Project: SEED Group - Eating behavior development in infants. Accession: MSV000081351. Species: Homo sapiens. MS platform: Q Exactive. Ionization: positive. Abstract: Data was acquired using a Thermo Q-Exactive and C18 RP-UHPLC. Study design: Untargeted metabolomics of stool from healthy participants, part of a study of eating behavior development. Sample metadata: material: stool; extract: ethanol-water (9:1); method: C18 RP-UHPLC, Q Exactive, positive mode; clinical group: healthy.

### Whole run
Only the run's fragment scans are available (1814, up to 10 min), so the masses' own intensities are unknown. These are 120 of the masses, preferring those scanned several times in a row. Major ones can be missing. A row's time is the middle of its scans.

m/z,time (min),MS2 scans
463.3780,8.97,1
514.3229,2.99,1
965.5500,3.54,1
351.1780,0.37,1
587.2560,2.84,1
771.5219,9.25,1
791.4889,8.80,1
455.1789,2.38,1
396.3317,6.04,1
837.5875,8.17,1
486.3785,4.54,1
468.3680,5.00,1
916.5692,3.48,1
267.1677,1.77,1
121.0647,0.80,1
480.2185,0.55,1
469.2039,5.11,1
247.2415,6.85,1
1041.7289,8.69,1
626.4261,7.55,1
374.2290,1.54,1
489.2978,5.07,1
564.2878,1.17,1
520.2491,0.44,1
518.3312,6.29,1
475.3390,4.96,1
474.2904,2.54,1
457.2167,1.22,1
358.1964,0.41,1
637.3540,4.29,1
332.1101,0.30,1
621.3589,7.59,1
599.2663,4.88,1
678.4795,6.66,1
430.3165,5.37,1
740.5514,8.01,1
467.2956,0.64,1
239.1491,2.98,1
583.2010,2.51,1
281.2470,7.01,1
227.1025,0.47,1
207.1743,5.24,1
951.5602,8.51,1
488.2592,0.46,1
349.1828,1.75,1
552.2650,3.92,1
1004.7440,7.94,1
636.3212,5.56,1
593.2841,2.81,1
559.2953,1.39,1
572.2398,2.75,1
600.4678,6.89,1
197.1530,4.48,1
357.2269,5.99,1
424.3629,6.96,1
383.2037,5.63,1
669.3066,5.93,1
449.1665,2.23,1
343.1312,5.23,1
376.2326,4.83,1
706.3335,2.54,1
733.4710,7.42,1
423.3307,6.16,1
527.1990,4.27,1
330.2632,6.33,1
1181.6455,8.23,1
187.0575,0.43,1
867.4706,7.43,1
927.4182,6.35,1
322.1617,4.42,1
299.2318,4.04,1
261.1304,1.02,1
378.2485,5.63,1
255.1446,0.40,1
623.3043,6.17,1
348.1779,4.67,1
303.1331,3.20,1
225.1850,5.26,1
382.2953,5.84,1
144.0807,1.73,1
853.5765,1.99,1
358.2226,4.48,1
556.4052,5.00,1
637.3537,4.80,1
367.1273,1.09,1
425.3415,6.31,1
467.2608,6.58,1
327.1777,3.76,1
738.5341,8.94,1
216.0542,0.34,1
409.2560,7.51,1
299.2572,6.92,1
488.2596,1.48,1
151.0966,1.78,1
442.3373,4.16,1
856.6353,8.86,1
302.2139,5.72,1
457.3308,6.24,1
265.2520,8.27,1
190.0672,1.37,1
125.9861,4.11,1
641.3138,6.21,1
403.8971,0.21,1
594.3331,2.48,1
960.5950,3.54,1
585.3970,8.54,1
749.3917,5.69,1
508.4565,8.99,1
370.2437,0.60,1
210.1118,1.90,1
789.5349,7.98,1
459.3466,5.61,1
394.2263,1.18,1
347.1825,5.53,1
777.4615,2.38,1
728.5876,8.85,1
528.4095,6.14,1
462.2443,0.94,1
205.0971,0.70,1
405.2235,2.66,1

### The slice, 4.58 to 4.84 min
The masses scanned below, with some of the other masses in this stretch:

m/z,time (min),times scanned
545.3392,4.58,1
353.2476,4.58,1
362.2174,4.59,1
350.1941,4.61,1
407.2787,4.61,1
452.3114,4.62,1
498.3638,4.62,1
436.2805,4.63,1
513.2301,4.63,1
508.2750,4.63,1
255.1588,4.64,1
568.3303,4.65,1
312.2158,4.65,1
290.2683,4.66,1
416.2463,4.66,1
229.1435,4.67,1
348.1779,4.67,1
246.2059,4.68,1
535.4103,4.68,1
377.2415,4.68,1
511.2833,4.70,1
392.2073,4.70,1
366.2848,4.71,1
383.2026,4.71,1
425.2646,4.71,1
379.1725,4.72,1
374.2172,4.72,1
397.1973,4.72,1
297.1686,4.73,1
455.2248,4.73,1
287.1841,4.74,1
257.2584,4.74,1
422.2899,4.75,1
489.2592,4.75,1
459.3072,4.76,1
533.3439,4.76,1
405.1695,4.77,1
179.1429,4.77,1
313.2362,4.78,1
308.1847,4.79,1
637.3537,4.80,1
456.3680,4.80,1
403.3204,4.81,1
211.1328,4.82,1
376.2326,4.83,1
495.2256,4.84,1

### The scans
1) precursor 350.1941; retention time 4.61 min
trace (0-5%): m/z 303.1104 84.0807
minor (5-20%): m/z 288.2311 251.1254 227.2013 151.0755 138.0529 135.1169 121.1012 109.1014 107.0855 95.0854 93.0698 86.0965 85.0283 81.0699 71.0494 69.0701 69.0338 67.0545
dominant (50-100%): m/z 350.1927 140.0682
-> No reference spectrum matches. No formula scored well. Small ions: 135.1169 C10H15+, 121.1012 C9H13+, 109.1014 C8H13+, 107.0855 C8H11+, 95.0854 C7H11+, 93.0698 C7H9+, 86.0965 C5H12N+, 85.0283 C4H5O2+, 84.0807 C5H10N+, 81.0699 C6H9+, 71.0494 C4H7O+, 69.0701 C5H9+, 69.0338 C4H5O+, 67.0545 C5H7+.

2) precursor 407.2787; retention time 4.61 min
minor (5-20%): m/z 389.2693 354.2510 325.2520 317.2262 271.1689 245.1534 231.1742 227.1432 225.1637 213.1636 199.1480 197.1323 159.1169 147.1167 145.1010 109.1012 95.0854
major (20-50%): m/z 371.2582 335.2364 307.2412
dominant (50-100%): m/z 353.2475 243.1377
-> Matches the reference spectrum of 3-alpha-7-beta-12-keto. Formula C24H38O5, ion [M+H]+, structure OC1CCC2(C)C(C1)CC(O)C1C2CC(=O)C2(C)C(C(C)CCC(=O)O)CCC12.
Annotated peaks: 389.2693: C24H37O4+ (H2O lost); 371.2582: C24H35O3+ (2 H2O lost); 353.2475: C24H33O2+ (3 H2O lost); 335.2364: C24H31O+; 325.2520: C23H33O+; 317.2262: C24H29+; 307.2412: C23H31+; 245.1534: C16H21O2+ (C8H18O3 lost); 231.1742: C16H23O+ (C8H16O4 lost); 213.1636: C16H21+ (C8H18O5 lost); 199.1480: C15H19+; 197.1323: C15H17+; 159.1169: C12H15+; 147.1167: C11H15+; 145.1010: C11H13+; 109.1012: C8H13+; 95.0854: C7H11+

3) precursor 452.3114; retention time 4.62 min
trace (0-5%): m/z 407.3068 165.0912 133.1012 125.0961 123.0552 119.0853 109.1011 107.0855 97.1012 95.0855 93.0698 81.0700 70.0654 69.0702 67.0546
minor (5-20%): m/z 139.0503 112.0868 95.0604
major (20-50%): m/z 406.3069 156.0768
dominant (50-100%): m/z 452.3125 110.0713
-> Ion C24H42N3O5+, likely [M+H]+ of C24H41N3O5; structure open.
Annotated peaks: 452.3125: C24H42N3O5+ (precursor); 406.3069: C23H40N3O3+ (CH2O2 lost); 165.0912: C10H13O2+; 156.0768: C6H10N3O2+; 139.0503: C6H7N2O2+; 125.0961: C8H13O+; 123.0552: C6H7N2O+; 119.0853: C9H11+; 112.0868: C5H10N3+; 110.0713: C5H8N3+; 109.1011: C8H13+; 107.0855: C8H11+; 97.1012: C7H13+; 95.0855: C7H11+; 95.0604: C5H7N2+; 93.0698: C7H9+; 81.0700: C6H9+; 70.0654: C4H8N+; 69.0702: C5H9+; 67.0546: C5H7+
Candidates for C24H41N3O5 [M+H]+, with the chance of each: O=C(O)CCCCCCCCCCCCCCCCC(=O)NC(Cc1cnc[nH]1)C(=O)O (in silico) (0.09); O=C(CCCCCCCC1OC1CCCCCCCCO)NC(Cc1cnc[nH]1)C(=O)O (in silico) (0.05); not listed (0.86)

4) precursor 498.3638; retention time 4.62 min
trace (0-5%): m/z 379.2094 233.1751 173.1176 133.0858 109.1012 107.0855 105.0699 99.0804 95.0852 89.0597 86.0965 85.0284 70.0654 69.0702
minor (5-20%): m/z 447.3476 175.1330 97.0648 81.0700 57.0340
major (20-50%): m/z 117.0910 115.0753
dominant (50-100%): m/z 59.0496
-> Ion C24H52NO9+, likely [M+NH4]+ of C24H48O9; structure open. Class: Organooxygen compounds.
Annotated peaks: 175.1330: C9H19O3+; 117.0910: C6H13O2+; 115.0753: C6H11O2+; 97.0648: C6H9O+; 89.0597: C4H9O2+; 81.0700: C6H9+; 59.0496: C3H7O+; 57.0340: C3H5O+

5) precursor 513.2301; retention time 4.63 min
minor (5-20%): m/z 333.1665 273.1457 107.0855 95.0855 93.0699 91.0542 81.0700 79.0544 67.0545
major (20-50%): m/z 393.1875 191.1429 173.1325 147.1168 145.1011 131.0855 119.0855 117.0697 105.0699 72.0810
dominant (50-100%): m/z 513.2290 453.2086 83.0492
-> Ion C23H38NaO11+, likely [M+Na]+ of C23H38O11; structure open. Another ion of the same compound would help confirm this.
Annotated peaks: 513.2290: C23H38NaO11+ (precursor); 453.2086: C21H34NaO9+ (C2H4O2 lost); 393.1875: C19H30NaO7+ (C4H8O4 lost); 333.1665: C17H26NaO5+ (C6H12O6 lost); 273.1457: C15H22NaO3+; 191.1429: C13H19O+; 173.1325: C13H17+; 147.1168: C11H15+; 145.1011: C11H13+; 131.0855: C10H11+; 119.0855: C9H11+; 117.0697: C9H9+; 107.0855: C8H11+; 105.0699: C8H9+; 95.0855: C7H11+; 93.0699: C7H9+; 91.0542: C7H7+; 83.0492: C5H7O+; 81.0700: C6H9+; 79.0544: C6H7+; 67.0545: C5H7+

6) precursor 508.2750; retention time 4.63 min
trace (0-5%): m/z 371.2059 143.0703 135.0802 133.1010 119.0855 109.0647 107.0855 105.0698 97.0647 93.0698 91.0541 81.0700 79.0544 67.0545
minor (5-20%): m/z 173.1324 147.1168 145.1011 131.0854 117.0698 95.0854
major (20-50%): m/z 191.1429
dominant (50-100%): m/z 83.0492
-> Comes out with scan 5, and together they fit one molecule, C23H38O11, as [M+Na]+ there and [M+NH4]+ here. So this ion is probably C23H42NO11+.
Annotated peaks: 191.1429: C13H19O+; 173.1324: C13H17+; 147.1168: C11H15+; 145.1011: C11H13+; 131.0854: C10H11+; 119.0855: C9H11+; 117.0698: C9H9+; 109.0647: C7H9O+; 105.0698: C8H9+; 95.0854: C7H11+; 93.0698: C7H9+; 83.0492: C5H7O+

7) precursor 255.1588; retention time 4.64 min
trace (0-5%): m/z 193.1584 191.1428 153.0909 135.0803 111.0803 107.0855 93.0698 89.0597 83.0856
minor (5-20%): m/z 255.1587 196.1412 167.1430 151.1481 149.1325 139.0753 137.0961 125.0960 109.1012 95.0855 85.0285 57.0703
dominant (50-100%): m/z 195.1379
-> Composition C14H23O4+; not identified further.
Annotated peaks: 255.1587: C14H23O4+ (precursor); 195.1379: C12H19O2+ (C2H4O2 lost); 167.1430: C11H19O+ (C3H4O3 lost); 151.1481: C11H19+ (C3H4O4 lost); 149.1325: C11H17+ (C3H6O4 lost); 139.0753: C8H11O2+ (C6H12O2 lost); 137.0961: C9H13O+ (C5H10O3 lost); 135.0803: C9H11O+ (C5H12O3 lost); 125.0960: C8H13O+ (C6H10O3 lost); 109.1012: C8H13+ (C6H10O4 lost); 95.0855: C7H11+ (C7H12O4 lost); 85.0285: C4H5O2+ (C10H18O2 lost); 57.0703: C4H9+ (C10H14O4 lost)

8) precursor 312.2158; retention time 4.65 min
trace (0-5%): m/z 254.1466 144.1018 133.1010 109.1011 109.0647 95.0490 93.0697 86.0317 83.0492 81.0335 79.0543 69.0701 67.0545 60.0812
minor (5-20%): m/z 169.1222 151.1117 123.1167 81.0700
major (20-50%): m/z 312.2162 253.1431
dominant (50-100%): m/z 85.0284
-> acylcarnitine; CAR 10:2; C17H29NO4; [M+H]+.
Annotated peaks: 312.2162: C17H30NO4+ (precursor); 253.1431: C14H21O4+ (C3H9N lost); 169.1222: C10H17O2+ (C7H13NO2 lost); 151.1117: C10H15O+ (C7H15NO3 lost); 123.1167: C9H15+ (C8H15NO4 lost); 95.0490: C6H7O+; 85.0284: C4H5O2+; 81.0700: C6H9+; 60.0812: C3H10N+

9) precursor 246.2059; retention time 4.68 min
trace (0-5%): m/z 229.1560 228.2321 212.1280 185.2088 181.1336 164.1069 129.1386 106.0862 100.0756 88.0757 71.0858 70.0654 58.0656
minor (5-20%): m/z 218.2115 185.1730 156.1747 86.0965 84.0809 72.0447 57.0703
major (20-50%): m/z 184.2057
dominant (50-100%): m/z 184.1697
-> Ion C13H28NO3+, likely [M+H]+ of C13H27NO3; structure open.
Annotated peaks: 218.2115: C12H28NO2+ (CO lost); 184.2057: C12H26N+ (CH2O3 lost); 184.1697: C11H22NO+ (C2H6O2 lost); 156.1747: C10H22N+ (C3H6O3 lost); 86.0965: C5H12N+ (C8H16O3 lost); 84.0809: C5H10N+ (C8H18O3 lost); 72.0447: C3H6NO+ (C10H22O2 lost); 71.0858: C5H11+ (C8H17NO3 lost); 57.0703: C4H9+ (C9H19NO3 lost)
Candidates for C13H27NO3 [M+H]+, with the chance of each: CCCCCCCCN(C=O)CCOCCO (in silico) (0.14); N-[2-(2-hydroxyethoxy)ethyl]nonanamide, CCCCCCCCC(=O)NCCOCCO (0.08); not listed (0.78)

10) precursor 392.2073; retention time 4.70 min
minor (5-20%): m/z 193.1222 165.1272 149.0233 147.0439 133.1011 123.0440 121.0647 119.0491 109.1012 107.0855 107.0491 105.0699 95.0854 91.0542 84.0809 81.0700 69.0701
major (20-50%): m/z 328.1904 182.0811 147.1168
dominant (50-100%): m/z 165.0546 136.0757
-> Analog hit: FA 12:2 amide of tyrosine | [M+H]+ | delta +31.9898 | +O2. That gives C21H29NO6 ([M+H]+). The formula is firmer than the structure.
Annotated peaks: 193.1222: C12H17O2+ (C9H13NO4 lost); 182.0811: C9H12NO3+; 165.0546: C9H9O3+; 147.0439: C9H7O2+; 136.0757: C8H10NO+; 123.0440: C7H7O2+; 121.0647: C8H9O+; 119.0491: C8H7O+; 109.1012: C8H13+; 107.0855: C8H11+; 107.0491: C7H7O+; 105.0699: C8H9+; 95.0854: C7H11+; 91.0542: C7H7+; 81.0700: C6H9+; 69.0701: C5H9+

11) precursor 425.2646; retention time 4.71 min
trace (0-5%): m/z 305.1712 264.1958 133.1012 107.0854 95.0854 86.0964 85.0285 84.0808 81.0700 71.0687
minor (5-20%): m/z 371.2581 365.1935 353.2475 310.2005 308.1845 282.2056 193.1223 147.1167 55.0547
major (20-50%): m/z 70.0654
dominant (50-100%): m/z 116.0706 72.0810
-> Ion C22H37N2O6+, likely [M+H]+ of C22H36N2O6; structure open. Class: Carboxylic acids and derivatives.
Annotated peaks: 310.2005: C17H28NO4+ (C5H9NO2 lost); 308.1845: C17H26NO4+ (C5H11NO2 lost); 282.2056: C16H28NO3+ (C6H9NO3 lost); 193.1223: C12H17O2+; 147.1167: C11H15+; 116.0706: C5H10NO2+; 86.0964: C5H12N+; 72.0810: C4H10N+; 70.0654: C4H8N+; 55.0547: C4H7+
Candidates for C22H36N2O6 [M+H]+, with the chance of each: CC(C)C(NC(=O)CC1CCC(=O)C1CCCCCO)C(=O)N1CCCC1C(=O)O (in silico) (0.10); not listed (0.90)

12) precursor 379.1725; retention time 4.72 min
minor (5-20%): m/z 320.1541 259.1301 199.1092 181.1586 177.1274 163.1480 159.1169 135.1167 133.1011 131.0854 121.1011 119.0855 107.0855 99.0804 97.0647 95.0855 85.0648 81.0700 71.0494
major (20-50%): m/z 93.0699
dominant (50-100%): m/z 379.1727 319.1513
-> Ion C18H28NaO7+, likely [M+Na]+ of C18H28O7; structure open.
Annotated peaks: 379.1727: C18H28NaO7+ (precursor); 319.1513: C16H24NaO5+ (C2H4O2 lost); 259.1301: C14H20NaO3+ (C4H8O4 lost); 199.1092: C12H16NaO+ (C6H12O6 lost); 181.1586: C12H21O+ (C6H7NaO6 lost); 177.1274: C12H17O+; 163.1480: C12H19+; 159.1169: C12H15+; 135.1167: C10H15+; 131.0854: C10H11+; 121.1011: C9H13+; 119.0855: C9H11+; 107.0855: C8H11+; 99.0804: C6H11O+; 97.0647: C6H9O+; 95.0855: C7H11+; 93.0699: C7H9+; 85.0648: C5H9O+; 81.0700: C6H9+; 71.0494: C4H7O+

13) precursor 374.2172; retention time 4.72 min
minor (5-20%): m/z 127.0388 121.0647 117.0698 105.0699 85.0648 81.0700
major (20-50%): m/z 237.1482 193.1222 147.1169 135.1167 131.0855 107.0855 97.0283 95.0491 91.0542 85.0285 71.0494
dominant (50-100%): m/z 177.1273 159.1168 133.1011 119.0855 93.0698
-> Elutes with scan 12, and the two masses fit one molecule, C18H28O7, as [M+Na]+ there and [M+NH4]+ here. That would make the ion C18H32NO7+.
Annotated peaks: 237.1482: C14H21O3+ (C4H11NO4 lost); 193.1222: C12H17O2+ (C6H15NO5 lost); 177.1273: C12H17O+ (C6H15NO6 lost); 159.1168: C12H15+; 147.1169: C11H15+; 135.1167: C10H15+; 131.0855: C10H11+; 127.0388: C6H7O3+; 121.0647: C8H9O+; 119.0855: C9H11+; 117.0698: C9H9+; 107.0855: C8H11+; 105.0699: C8H9+; 97.0283: C5H5O2+; 95.0491: C6H7O+; 93.0698: C7H9+; 91.0542: C7H7+; 85.0648: C5H9O+; 85.0285: C4H5O2+; 81.0700: C6H9+; 71.0494: C4H7O+

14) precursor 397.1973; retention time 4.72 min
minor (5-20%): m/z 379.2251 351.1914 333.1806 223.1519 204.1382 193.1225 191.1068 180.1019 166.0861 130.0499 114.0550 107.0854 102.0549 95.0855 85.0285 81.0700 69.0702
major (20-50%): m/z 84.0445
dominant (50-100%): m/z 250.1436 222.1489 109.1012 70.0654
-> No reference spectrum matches. Formula candidates: C19H29N2O7+, score 0.73. If right, neutral C19H28N2O7, [M+H]+. Under C19H29N2O7+: assigned product ions: 351.1914 C18H27N2O5+, 333.1806 C18H25N2O4+, 250.1436 C14H20NO3+, 222.1489 C13H20NO2+, 204.1382 C13H18NO+, 193.1225 C12H17O2+, 191.1068 C12H15O2+, 180.1019 C10H14NO2+, 166.0861 C9H12NO2+, 130.0499 C5H8NO3+, 114.0550 C5H8NO2+, 109.1012 C8H13+, 107.0854 C8H11+, 102.0549 C4H8NO2+, 95.0855 C7H11+, 85.0285 C4H5O2+, 84.0445 C4H6NO+, 81.0700 C6H9+, 70.0654 C4H8N+, 69.0702 C5H9+. Mass differences fit CH2O2 to 351.1914, CH2O2 + H2O to 333.1806.

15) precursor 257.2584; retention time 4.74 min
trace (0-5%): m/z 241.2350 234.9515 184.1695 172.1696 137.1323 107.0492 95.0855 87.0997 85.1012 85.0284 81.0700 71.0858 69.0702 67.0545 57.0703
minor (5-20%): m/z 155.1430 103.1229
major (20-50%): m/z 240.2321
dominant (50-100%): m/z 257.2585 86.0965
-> Level 2: C15H32N2O | [M+H]+ | CCCCCCCCCC(=O)NCCCCCN.
Annotated peaks: 257.2585: C15H33N2O+ (precursor); 240.2321: C15H30NO+ (NH3 lost); 184.1695: C11H22NO+ from *CNC(=O)CCCCCCCCC; 172.1696: C10H22NO+ from *NC(=O)CCCCCCCCC; 155.1430: C10H19O+ from *C(=O)CCCCCCCCC; 137.1323: C10H17+; 103.1229: C5H15N2+ from *NCCCCCN; 95.0855: C7H11+; 86.0965: C5H12N+ from *CCCCCN; 85.1012: C6H13+ from *CCCCCC; 81.0700: C6H9+; 71.0858: C5H11+ from *CCCCC; 69.0702: C5H9+ (C10H24N2O lost); 67.0545: C5H7+; 57.0703: C4H9+ from *CCCC

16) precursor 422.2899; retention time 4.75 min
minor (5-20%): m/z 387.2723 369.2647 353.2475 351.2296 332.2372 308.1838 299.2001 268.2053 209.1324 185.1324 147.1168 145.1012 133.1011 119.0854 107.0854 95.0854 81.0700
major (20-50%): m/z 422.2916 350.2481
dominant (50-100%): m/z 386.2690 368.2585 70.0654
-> Ion C24H40NO5+, likely [M+H]+ of C24H39NO5; structure open.
Annotated peaks: 422.2916: C24H40NO5+ (precursor); 386.2690: C24H36NO3+ (2 H2O lost); 368.2585: C24H34NO2+ (3 H2O lost); 350.2481: C24H32NO+; 332.2372: C24H30N+; 209.1324: C16H17+; 185.1324: C14H17+; 147.1168: C11H15+; 145.1012: C11H13+; 119.0854: C9H11+; 107.0854: C8H11+; 95.0854: C7H11+; 81.0700: C6H9+; 70.0654: C4H8N+
Candidates for C24H39NO5 [M+H]+, with the chance of each: CC(CCC(=O)O)C1CCC2C3C(O)CC4CC(O)CCC4(C)C3CC(=O)NC12C (0.06); CC(CCC(=O)O)C1CCC2C3C(=NO)CC4CC(O)CCC4(C)C3CC(O)C12C (in silico) (0.06); CC(CCC(=O)O)C1CCC2C3C(O)CC4CC(=NO)CCC4(C)C3CC(O)C12C (in silico) (0.04); not listed (0.84)

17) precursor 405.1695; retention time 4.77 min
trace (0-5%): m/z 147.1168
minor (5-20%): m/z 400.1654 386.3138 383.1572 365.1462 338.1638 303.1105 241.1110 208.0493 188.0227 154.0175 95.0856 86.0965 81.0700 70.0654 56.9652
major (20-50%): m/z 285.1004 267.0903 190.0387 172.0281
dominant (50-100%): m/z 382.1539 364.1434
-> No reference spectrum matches. No formula scored well. Small ions: 95.0856 C7H11+, 86.0965 C5H12N+, 81.0700 C6H9+, 70.0654 C4H8N+. Often a marker: 70.0654 (proline immonium); isomers are possible.

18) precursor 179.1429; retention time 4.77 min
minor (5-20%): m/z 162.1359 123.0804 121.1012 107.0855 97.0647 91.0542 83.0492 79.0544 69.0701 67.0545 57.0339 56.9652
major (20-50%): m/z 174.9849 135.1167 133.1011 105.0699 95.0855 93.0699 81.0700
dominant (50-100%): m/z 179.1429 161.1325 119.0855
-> Composition C12H19O+; not identified further.
Annotated peaks: 179.1429: C12H19O+ (precursor); 161.1325: C12H17+ (H2O lost); 135.1167: C10H15+ (C2H4O lost); 123.0804: C8H11O+ (C4H8 lost); 121.1012: C9H13+ (C3H6O lost); 119.0855: C9H11+ (C3H8O lost); 107.0855: C8H11+ (C4H8O lost); 105.0699: C8H9+ (C4H10O lost); 97.0647: C6H9O+ (C6H10 lost); 95.0855: C7H11+ (C5H8O lost); 93.0699: C7H9+ (C5H10O lost); 91.0542: C7H7+ (C5H12O lost); 83.0492: C5H7O+ (C7H12 lost); 81.0700: C6H9+ (C6H10O lost); 79.0544: C6H7+ (C6H12O lost); 69.0701: C5H9+ (C7H10O lost); 67.0545: C5H7+ (C7H12O lost); 57.0339: C3H5O+ (C9H14 lost)

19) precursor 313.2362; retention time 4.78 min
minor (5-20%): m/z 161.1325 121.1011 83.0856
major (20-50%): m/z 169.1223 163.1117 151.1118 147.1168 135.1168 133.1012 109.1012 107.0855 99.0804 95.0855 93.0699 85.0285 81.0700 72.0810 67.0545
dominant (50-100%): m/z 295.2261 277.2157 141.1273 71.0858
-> Composition C18H33O4+; not identified further.
Annotated peaks: 295.2261: C18H31O3+ (H2O lost); 277.2157: C18H29O2+ (2 H2O lost); 169.1223: C10H17O2+ (C8H16O2 lost); 163.1117: C11H15O+; 161.1325: C12H17+; 151.1118: C10H15O+ (C8H18O3 lost); 147.1168: C11H15+; 141.1273: C9H17O+ (C9H16O3 lost); 135.1168: C10H15+ (C8H18O4 lost); 121.1011: C9H13+ (C9H20O4 lost); 109.1012: C8H13+; 107.0855: C8H11+; 99.0804: C6H11O+; 95.0855: C7H11+; 93.0699: C7H9+; 85.0285: C4H5O2+; 83.0856: C6H11+; 81.0700: C6H9+; 71.0858: C5H11+; 67.0545: C5H7+

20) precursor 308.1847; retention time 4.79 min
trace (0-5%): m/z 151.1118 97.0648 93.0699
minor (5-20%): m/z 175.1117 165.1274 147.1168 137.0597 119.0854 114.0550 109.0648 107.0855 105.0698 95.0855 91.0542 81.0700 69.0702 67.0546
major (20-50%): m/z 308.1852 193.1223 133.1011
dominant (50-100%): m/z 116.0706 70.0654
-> Ion C17H26NO4+, likely [M+H]+ of C17H25NO4; structure open.
Annotated peaks: 308.1852: C17H26NO4+ (precursor); 193.1223: C12H17O2+ (C5H9NO2 lost); 175.1117: C12H15O+ (C5H11NO3 lost); 165.1274: C11H17O+ (C6H9NO3 lost); 151.1118: C10H15O+ (C7H11NO3 lost); 147.1168: C11H15+ (C6H11NO4 lost); 137.0597: C8H9O2+ (C9H17NO2 lost); 119.0854: C9H11+ (C8H15NO4 lost); 116.0706: C5H10NO2+ (C12H16O2 lost); 114.0550: C5H8NO2+ (C12H18O2 lost); 109.0648: C7H9O+ (C10H17NO3 lost); 107.0855: C8H11+; 105.0698: C8H9+; 97.0648: C6H9O+; 95.0855: C7H11+; 93.0699: C7H9+; 91.0542: C7H7+; 81.0700: C6H9+; 70.0654: C4H8N+; 69.0702: C5H9+; 67.0546: C5H7+
Candidates for C17H25NO4 [M+H]+, with the chance of each: CCC=CCC1C(=O)CCC1CC(=O)N1CCCC1C(=O)O (in silico) (0.10); not listed (0.90)

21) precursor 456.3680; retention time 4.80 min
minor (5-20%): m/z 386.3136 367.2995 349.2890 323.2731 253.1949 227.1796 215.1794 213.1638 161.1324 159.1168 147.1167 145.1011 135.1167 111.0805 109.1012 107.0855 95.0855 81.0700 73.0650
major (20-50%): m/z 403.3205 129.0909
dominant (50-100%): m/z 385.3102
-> Tentatively CC(O)C(O)CCC(C)C1CCC2C3C(O)CC4CC(O)CCC4(C)C3CC(O)C12C or a related isomer (C26H46O5, [M+NH4]+).
Annotated peaks: 403.3205: C26H43O3+ (2 H2O + NH3 lost); 385.3102: C26H41O2+; 367.2995: C26H39O+; 323.2731: C24H35+; 227.1796: C17H23+; 215.1794: C16H23+; 213.1638: C16H21+; 161.1324: C12H17+; 159.1168: C12H15+; 147.1167: C11H15+; 145.1011: C11H13+; 135.1167: C10H15+; 129.0909: C7H13O2+; 111.0805: C7H11O+; 109.1012: C8H13+; 107.0855: C8H11+; 95.0855: C7H11+; 81.0700: C6H9+; 73.0650: C4H9O+
Candidates for C26H46O5 [M+NH4]+, with the chance of each: CC(O)C(O)CCC(C)C1CCC2C3C(O)CC4CC(O)CCC4(C)C3CC(O)C12C (0.22); CC(CCC(O)CCO)C1CCC2C3C(O)CC4CC(O)CCC4(C)C3CC(O)C12C (0.13); not listed (0.65)

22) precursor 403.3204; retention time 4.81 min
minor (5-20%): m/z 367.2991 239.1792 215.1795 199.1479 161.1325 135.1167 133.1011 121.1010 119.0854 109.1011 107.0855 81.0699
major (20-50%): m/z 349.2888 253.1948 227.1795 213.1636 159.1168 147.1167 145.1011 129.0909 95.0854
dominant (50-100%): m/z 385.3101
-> Comes out with scan 21, and together they fit one molecule, C26H46O5, as [M+NH4]+ there and [M+H-2H2O]+ here. So this ion is probably C26H43O3+.
Annotated peaks: 385.3101: C26H41O2+ (H2O lost); 367.2991: C26H39O+ (2 H2O lost); 349.2888: C26H37+ (3 H2O lost); 227.1795: C17H23+ (C9H20O3 lost); 215.1795: C16H23+ (C10H20O3 lost); 213.1636: C16H21+ (C10H22O3 lost); 199.1479: C15H19+; 161.1325: C12H17+; 159.1168: C12H15+; 147.1167: C11H15+; 145.1011: C11H13+; 135.1167: C10H15+; 129.0909: C7H13O2+; 121.1010: C9H13+; 119.0854: C9H11+; 109.1011: C8H13+; 107.0855: C8H11+; 95.0854: C7H11+; 81.0699: C6H9+

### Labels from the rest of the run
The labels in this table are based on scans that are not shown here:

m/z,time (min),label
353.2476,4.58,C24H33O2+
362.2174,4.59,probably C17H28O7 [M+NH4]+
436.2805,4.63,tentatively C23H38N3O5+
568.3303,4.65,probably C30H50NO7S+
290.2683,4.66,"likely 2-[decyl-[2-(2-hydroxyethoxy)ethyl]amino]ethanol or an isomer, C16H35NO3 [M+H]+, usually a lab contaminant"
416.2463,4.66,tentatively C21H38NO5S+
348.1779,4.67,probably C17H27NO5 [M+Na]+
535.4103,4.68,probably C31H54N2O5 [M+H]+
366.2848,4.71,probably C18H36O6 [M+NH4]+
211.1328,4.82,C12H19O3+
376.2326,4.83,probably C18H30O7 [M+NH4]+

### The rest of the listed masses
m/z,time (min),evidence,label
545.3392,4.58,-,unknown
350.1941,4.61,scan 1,unknown
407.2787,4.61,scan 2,"putatively 3-alpha-7-beta-12-keto, C24H38O5 [M+H]+"
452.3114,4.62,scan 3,probably C24H41N3O5 [M+H]+
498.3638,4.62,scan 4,probably C24H48O9 [M+NH4]+
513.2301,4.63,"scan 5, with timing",probably [M+Na]+ of the molecule that gives 508.2750 (C23H38O11)
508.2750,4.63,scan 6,probably C23H38O11 [M+NH4]+
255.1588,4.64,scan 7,C14H23O4+
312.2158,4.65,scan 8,"CAR 10:2, C17H29NO4 [M+H]+"
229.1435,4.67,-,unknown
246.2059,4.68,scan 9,probably C13H27NO3 [M+H]+
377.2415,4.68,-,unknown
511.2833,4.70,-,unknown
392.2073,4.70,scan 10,probably C21H29NO6 [M+H]+
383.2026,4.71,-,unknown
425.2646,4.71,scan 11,probably C22H36N2O6 [M+H]+
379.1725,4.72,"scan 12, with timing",probably [M+Na]+ of the molecule that gives 374.2172 (C18H28O7)
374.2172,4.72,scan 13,probably C18H28O7 [M+NH4]+
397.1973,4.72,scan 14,unknown
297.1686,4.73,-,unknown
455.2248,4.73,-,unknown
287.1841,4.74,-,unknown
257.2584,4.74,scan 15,"putatively CCCCCCCCCC(=O)NCCCCCN, C15H32N2O [M+H]+"
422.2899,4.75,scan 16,probably C24H39NO5 [M+H]+
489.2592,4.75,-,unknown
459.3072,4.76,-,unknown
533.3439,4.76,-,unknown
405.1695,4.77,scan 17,unknown
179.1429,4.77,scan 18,C12H19O+
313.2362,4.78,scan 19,C18H33O4+
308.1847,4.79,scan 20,probably C17H25NO4 [M+H]+
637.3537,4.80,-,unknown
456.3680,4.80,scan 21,"tentatively CC(O)C(O)CCC(C)C1CCC2C3C(O)CC4CC(O)CCC4(C)C3CC(O)C12C or an isomer, C26H46O5 [M+NH4]+"
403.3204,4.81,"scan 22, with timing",probably [M+H-2H2O]+ of the molecule that gives 456.3680 (C26H46O5)
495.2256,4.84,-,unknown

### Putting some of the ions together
- At 4.63 min, 2 masses probably come from one molecule, C23H38O11: 508.2750 [M+NH4]+ and 513.2301 [M+Na]+.
- At 4.72 min, 2 masses probably come from one molecule, C18H28O7: 374.2172 [M+NH4]+ and 379.1725 [M+Na]+.
- At 4.80 min, 2 masses probably come from one molecule, tentatively CC(O)C(O)CCC(C)C1CCC2C3C(O)CC4CC(O)CCC4(C)C3CC(O)C12C or an isomer (C26H46O5): 456.3680 [M+NH4]+ and 403.3204 [M+H-2H2O]+.